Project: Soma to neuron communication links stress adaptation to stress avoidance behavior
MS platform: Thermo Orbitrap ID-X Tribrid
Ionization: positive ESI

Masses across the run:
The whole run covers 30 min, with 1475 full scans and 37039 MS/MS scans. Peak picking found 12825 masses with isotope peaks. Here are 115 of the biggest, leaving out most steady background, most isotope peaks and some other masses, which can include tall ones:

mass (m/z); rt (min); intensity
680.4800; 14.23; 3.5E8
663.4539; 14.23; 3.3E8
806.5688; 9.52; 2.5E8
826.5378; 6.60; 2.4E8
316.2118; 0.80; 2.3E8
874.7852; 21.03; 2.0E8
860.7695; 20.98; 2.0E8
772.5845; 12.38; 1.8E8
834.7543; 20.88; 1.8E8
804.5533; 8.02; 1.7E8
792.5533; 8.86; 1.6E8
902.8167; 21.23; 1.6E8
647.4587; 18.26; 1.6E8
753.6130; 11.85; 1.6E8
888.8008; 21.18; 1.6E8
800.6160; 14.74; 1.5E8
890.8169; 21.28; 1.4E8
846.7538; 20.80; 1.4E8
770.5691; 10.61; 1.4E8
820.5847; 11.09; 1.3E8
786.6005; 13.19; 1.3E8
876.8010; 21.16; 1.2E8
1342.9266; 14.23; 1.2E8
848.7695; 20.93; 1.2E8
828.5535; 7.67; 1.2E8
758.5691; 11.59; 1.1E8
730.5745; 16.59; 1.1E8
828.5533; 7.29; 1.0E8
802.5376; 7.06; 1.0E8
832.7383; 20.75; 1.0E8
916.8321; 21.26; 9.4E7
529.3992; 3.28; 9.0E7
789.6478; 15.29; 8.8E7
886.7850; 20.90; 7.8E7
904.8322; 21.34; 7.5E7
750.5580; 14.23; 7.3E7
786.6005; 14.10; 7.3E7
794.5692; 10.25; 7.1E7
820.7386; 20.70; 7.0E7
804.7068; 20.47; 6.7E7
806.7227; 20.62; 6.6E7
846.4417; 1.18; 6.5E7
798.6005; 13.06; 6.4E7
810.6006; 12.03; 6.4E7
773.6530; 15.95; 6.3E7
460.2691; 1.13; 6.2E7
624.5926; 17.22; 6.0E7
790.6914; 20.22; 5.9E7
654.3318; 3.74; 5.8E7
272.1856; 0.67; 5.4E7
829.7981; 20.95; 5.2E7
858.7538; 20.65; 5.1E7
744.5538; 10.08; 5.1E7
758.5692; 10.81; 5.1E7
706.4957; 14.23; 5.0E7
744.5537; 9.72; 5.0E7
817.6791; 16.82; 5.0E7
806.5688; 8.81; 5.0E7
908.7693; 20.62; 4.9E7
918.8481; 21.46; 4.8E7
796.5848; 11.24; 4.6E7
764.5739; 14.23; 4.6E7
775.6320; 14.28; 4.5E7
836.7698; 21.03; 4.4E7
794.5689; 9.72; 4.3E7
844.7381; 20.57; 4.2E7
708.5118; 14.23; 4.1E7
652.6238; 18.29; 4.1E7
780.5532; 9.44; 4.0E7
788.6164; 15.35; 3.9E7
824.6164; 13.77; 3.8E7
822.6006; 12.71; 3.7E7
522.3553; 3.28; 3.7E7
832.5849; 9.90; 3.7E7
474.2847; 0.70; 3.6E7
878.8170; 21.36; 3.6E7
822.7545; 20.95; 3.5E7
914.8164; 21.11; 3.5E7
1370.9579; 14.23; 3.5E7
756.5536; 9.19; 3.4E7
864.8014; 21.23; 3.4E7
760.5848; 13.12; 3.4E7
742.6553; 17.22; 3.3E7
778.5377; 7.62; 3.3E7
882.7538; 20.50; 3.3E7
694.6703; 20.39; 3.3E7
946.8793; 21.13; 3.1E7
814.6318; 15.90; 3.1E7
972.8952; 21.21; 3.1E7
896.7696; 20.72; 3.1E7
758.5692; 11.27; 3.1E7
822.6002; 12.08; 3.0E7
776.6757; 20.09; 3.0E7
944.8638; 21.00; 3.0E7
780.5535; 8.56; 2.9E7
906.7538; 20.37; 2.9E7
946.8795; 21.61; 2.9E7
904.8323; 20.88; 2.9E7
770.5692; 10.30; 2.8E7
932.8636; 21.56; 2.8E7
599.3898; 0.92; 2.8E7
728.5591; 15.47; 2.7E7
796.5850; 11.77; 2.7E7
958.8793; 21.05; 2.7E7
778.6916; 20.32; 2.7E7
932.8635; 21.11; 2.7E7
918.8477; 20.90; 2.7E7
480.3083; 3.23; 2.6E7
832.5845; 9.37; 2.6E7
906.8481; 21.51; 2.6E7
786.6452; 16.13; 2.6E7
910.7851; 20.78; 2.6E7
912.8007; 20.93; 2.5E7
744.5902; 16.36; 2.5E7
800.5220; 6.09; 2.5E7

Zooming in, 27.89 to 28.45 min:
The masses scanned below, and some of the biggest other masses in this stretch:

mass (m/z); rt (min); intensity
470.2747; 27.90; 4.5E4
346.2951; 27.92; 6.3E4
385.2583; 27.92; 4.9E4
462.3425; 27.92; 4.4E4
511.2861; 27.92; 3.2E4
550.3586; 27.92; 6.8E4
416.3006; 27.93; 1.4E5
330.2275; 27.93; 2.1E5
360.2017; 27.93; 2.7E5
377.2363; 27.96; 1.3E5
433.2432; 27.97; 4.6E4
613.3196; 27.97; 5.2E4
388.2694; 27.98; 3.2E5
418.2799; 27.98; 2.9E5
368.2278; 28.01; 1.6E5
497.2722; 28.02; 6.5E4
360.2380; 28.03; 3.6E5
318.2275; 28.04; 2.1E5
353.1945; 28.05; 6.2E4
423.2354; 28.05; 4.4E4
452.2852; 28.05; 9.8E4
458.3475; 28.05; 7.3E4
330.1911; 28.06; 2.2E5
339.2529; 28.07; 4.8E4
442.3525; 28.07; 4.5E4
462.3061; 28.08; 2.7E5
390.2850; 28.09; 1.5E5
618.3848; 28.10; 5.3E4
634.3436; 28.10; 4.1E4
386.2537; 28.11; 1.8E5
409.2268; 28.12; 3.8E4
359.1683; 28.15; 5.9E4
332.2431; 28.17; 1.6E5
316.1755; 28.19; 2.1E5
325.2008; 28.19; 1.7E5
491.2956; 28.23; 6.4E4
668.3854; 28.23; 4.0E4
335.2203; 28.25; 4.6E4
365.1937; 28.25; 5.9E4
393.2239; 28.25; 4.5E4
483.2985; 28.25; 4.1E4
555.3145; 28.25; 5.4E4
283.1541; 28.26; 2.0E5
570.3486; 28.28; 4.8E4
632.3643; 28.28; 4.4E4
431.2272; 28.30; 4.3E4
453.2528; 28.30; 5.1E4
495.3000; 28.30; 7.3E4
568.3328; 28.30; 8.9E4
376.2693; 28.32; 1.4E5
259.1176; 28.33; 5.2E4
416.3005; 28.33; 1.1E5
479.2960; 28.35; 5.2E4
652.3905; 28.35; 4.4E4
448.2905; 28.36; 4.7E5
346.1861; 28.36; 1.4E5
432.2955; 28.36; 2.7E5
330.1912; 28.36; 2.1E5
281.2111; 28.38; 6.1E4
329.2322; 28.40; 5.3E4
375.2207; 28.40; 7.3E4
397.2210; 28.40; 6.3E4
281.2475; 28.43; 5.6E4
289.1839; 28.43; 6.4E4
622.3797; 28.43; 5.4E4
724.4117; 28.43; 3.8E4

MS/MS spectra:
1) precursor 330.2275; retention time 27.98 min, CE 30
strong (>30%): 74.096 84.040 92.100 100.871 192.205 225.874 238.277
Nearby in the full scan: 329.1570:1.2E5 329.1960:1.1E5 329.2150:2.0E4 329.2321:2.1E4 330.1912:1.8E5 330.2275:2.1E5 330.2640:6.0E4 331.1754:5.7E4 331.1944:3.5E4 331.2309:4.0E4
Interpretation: Tentative composition C17H32NO5+. Some main peaks are unassigned, so the spectrum may be mixed. The spectrum may be mixed.

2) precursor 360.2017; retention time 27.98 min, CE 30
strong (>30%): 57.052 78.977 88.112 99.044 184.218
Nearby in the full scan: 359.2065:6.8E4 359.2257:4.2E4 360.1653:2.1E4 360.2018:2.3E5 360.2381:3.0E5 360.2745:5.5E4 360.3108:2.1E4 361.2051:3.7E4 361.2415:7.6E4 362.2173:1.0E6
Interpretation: Tentative composition C17H30NO7+. A better scan would help confirm this. The spectrum may be mixed.

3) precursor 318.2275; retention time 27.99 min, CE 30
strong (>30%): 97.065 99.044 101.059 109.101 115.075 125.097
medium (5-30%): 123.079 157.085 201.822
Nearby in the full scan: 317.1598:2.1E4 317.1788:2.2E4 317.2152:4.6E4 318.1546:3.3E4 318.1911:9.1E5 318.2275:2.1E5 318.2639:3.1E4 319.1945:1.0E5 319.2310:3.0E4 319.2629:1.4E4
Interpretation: Assigned ions: 101.059 C5H9O2+, 99.044 C5H7O2+, 97.065 C6H9O+. Tentative composition C16H32NO5+. The spectrum may be mixed.

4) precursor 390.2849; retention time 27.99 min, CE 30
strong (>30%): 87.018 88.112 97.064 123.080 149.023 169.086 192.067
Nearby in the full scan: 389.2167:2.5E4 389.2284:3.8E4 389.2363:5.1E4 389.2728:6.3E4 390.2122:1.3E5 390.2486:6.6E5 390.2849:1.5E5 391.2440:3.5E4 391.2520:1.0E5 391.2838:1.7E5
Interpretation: Tentative composition C20H40NO6+. A better scan would help confirm this. The spectrum may be mixed.

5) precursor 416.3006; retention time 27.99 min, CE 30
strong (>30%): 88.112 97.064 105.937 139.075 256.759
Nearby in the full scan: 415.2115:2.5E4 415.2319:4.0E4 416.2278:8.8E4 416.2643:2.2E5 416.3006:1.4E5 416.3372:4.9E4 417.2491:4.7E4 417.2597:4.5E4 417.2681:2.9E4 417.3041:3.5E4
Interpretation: Peaks explained: 139.075 C8H11O2+, 97.064 C6H9O+, 88.112 C5H14N+. Tentative composition C22H42NO6+. The spectrum may be mixed.

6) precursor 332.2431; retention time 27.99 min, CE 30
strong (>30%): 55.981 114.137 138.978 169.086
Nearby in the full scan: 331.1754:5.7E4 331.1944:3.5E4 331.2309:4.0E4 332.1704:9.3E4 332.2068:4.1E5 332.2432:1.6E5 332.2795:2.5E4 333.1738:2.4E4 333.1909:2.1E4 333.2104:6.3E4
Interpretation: Tentative composition C17H34NO5+. A better scan would help confirm this. Some main peaks are unassigned, so the spectrum may be mixed. The spectrum may be mixed.

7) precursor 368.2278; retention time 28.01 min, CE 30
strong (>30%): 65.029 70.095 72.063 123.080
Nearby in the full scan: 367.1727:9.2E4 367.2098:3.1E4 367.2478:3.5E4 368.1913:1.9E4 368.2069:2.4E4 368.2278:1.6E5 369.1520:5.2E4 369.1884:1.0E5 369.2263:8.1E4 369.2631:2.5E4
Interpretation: Tentative composition C16H34NO8+. This ion alone may not settle the call. Some main peaks are unassigned, so the spectrum may be mixed.

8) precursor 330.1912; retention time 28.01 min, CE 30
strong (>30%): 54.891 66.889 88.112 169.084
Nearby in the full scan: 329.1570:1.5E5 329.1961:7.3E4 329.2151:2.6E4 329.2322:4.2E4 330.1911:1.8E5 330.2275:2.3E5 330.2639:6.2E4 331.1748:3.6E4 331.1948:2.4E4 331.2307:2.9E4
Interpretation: Ion formula C16H28NO6+; adduct and structure open. A better scan would help confirm this. The spectrum may be mixed.

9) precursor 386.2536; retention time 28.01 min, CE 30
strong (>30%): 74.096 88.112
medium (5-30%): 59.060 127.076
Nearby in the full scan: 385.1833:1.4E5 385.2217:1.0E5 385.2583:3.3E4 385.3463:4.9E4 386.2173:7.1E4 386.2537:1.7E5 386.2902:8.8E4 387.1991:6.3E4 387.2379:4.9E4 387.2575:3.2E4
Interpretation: Tentative composition C20H36NO6+. The spectrum may be mixed.

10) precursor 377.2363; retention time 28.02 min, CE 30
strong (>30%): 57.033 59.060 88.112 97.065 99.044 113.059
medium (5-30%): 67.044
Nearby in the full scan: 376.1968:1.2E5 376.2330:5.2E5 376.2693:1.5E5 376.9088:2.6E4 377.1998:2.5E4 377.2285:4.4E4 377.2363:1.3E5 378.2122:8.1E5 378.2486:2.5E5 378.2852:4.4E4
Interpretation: Tentative composition C18H34NO7+. What was isolated is the M+1 isotope of that ion.

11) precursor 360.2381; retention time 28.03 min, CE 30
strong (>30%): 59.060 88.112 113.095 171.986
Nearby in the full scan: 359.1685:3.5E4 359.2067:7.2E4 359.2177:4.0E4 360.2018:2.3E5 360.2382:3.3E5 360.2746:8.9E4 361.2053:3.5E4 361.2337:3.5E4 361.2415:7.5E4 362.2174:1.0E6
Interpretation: Tentative composition C18H34NO6+. A better scan would help confirm this. The spectrum may be mixed.

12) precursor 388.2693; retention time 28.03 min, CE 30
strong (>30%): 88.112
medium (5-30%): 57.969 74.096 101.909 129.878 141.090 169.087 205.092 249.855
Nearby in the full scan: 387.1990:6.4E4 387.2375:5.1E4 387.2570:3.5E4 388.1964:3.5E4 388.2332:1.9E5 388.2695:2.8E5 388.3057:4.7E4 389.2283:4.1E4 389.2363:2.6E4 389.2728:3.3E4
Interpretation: Tentative composition C20H38NO6+. The spectrum may be mixed.

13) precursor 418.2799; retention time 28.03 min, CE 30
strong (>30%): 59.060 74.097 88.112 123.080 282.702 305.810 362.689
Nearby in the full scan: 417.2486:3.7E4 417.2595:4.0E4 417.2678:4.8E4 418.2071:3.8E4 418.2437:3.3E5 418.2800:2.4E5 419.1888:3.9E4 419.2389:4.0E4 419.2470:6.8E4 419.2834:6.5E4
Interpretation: Tentative composition C21H40NO7+. A better scan would help confirm this. The spectrum may be mixed.

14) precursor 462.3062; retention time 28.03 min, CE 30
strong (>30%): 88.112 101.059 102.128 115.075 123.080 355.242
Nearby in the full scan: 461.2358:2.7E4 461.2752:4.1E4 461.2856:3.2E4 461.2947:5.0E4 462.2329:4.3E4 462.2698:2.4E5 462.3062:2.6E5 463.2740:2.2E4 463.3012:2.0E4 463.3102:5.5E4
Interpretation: Tentative composition C23H44NO8+. This ion alone may not settle the call. The spectrum may be mixed.

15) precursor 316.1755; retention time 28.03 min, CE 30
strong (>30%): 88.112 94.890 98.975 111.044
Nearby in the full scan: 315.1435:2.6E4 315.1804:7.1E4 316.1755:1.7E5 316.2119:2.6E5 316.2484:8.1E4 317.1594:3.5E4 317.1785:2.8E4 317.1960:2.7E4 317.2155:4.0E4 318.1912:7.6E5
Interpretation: Assigned ions: 111.044 C6H7O2+, 88.112 C5H14N+. Tentative composition C15H26NO6+. The spectrum may be mixed.

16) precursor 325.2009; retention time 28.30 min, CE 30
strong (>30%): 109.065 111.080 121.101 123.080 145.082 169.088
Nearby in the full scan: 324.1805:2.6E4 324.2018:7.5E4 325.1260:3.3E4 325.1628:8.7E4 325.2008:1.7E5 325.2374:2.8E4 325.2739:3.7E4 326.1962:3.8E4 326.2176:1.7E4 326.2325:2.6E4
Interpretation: Assigned product ions: 123.080 C8H11O+, 121.101 C9H13+, 111.080 C7H11O+, 109.065 C7H9O+. Ion formula C18H29O5+; adduct and structure open.

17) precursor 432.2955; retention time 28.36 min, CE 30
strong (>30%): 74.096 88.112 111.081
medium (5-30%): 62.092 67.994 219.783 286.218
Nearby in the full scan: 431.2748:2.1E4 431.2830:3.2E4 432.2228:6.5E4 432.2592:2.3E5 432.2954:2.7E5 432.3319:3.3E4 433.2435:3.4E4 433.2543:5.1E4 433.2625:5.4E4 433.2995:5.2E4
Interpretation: Tentative composition C22H42NO7+. A better scan would help confirm this. The spectrum may be mixed.

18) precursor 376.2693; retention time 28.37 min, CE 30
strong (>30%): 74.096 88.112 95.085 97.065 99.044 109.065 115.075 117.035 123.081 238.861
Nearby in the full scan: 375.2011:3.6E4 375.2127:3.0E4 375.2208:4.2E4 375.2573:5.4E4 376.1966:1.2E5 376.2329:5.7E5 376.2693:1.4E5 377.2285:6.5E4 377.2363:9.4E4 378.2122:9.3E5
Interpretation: Fragment formulas: 99.044 C5H7O2+, 97.065 C6H9O+, 88.112 C5H14N+. Tentative composition C19H38NO6+. The spectrum may be mixed.

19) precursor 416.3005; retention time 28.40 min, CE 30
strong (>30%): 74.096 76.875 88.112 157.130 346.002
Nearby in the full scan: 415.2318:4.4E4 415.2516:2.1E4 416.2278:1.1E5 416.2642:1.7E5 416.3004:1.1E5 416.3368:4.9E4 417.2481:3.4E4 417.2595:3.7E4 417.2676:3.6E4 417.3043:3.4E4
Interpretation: Tentative composition C22H42NO6+. A better scan would help confirm this. The spectrum may be mixed.

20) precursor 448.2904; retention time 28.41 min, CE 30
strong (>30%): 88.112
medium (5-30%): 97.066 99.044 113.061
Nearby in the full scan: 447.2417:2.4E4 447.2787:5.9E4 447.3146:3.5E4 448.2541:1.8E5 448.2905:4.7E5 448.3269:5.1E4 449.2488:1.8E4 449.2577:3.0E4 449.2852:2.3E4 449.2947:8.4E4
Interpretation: Tentative composition C22H42NO8+.

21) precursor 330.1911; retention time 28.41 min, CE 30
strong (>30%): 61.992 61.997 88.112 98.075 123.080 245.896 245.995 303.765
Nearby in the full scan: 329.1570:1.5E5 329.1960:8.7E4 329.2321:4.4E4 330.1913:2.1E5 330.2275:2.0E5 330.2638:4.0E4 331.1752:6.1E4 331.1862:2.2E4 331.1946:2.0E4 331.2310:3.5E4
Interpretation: Tentative composition C16H28NO6+. A better scan would help confirm this. Some main peaks are unassigned, so the spectrum may be mixed. The spectrum may be mixed.

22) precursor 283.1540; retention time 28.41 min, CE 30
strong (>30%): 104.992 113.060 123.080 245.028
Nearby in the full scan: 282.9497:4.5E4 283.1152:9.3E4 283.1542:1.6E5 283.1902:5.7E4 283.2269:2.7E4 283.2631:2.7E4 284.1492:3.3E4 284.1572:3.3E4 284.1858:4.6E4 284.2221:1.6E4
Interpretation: Ion formula C15H23O5+; adduct and structure open. May be an in-source fragment. Some main peaks are unassigned, so the spectrum may be mixed. The spectrum may be mixed.

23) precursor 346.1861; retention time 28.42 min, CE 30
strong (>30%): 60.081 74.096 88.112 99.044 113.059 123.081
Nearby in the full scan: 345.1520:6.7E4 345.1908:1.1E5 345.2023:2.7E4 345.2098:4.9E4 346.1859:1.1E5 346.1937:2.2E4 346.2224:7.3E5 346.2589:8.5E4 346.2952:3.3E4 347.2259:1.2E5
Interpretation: Tentative composition C16H28NO7+. A better scan would help confirm this. The spectrum may be mixed.

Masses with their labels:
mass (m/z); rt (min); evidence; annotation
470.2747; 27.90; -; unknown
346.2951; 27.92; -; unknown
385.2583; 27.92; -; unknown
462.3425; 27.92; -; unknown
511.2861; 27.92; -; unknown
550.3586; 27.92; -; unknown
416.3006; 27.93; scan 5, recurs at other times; tentatively C22H42NO6+ (the spectrum may be mixed) (perhaps background, or a peak's tail)
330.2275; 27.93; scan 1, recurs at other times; tentatively C17H32NO5+ (the spectrum may be mixed) (perhaps background, or a peak's tail)
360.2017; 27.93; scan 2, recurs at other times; tentatively C17H30NO7+ (the spectrum may be mixed) (perhaps background, or a peak's tail)
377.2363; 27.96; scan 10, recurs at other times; perhaps an isotope peak of C18H34NO7+ (perhaps background, or a peak's tail)
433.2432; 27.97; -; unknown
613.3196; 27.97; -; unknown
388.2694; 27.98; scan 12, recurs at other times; tentatively C20H38NO6+ (the spectrum may be mixed) (perhaps background, or a peak's tail)
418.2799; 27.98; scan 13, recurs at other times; tentatively C21H40NO7+ (the spectrum may be mixed) (perhaps background, or a peak's tail)
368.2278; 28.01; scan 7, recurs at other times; tentatively C16H34NO8+ (the spectrum may be mixed) (perhaps background, or a peak's tail)
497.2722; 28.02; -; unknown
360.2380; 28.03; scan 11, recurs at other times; tentatively C18H34NO6+ (the spectrum may be mixed) (perhaps background, or a peak's tail)
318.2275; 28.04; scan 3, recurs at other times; tentatively C16H32NO5+ (the spectrum may be mixed) (perhaps background, or a peak's tail)
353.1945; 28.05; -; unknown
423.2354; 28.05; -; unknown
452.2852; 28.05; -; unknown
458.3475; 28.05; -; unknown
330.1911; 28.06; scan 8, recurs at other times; probably C16H28NO6+ (the spectrum may be mixed) (perhaps background, or a peak's tail)
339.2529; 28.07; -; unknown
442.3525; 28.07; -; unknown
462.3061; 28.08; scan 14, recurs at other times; tentatively C23H44NO8+ (the spectrum may be mixed) (perhaps background, or a peak's tail)
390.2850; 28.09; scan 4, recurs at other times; tentatively C20H40NO6+ (the spectrum may be mixed) (perhaps background, or a peak's tail)
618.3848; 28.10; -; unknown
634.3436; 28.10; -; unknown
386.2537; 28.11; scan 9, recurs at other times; tentatively C20H36NO6+ (the spectrum may be mixed) (perhaps background, or a peak's tail)
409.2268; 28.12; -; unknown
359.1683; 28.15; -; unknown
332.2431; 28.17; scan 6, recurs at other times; tentatively C17H34NO5+ (the spectrum may be mixed) (perhaps background, or a peak's tail)
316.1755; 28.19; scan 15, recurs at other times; tentatively C15H26NO6+ (the spectrum may be mixed) (perhaps background, or a peak's tail)
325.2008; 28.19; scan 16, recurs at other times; C18H29O5+ (perhaps background, or a peak's tail)
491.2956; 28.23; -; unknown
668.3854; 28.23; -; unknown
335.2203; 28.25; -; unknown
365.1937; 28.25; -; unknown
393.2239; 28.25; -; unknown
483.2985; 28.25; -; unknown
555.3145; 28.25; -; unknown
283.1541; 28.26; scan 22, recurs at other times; probably C15H23O5+ (the spectrum may be mixed) (perhaps background, or a peak's tail)
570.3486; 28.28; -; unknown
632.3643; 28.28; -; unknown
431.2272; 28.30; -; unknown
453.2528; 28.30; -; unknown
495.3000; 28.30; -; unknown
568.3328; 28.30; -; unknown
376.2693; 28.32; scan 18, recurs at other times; tentatively C19H38NO6+ (the spectrum may be mixed) (perhaps background, or a peak's tail)
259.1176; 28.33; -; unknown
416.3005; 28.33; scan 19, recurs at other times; tentatively C22H42NO6+ (the spectrum may be mixed) (perhaps background, or a peak's tail)
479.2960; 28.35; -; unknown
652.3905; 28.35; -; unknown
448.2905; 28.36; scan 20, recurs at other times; tentatively C22H42NO8+ (perhaps background, or a peak's tail)
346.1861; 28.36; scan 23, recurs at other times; tentatively C16H28NO7+ (the spectrum may be mixed) (perhaps background, or a peak's tail)
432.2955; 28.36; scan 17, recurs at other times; tentatively C22H42NO7+ (the spectrum may be mixed) (perhaps background, or a peak's tail)
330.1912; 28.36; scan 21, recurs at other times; tentatively C16H28NO6+ (the spectrum may be mixed) (perhaps background, or a peak's tail)
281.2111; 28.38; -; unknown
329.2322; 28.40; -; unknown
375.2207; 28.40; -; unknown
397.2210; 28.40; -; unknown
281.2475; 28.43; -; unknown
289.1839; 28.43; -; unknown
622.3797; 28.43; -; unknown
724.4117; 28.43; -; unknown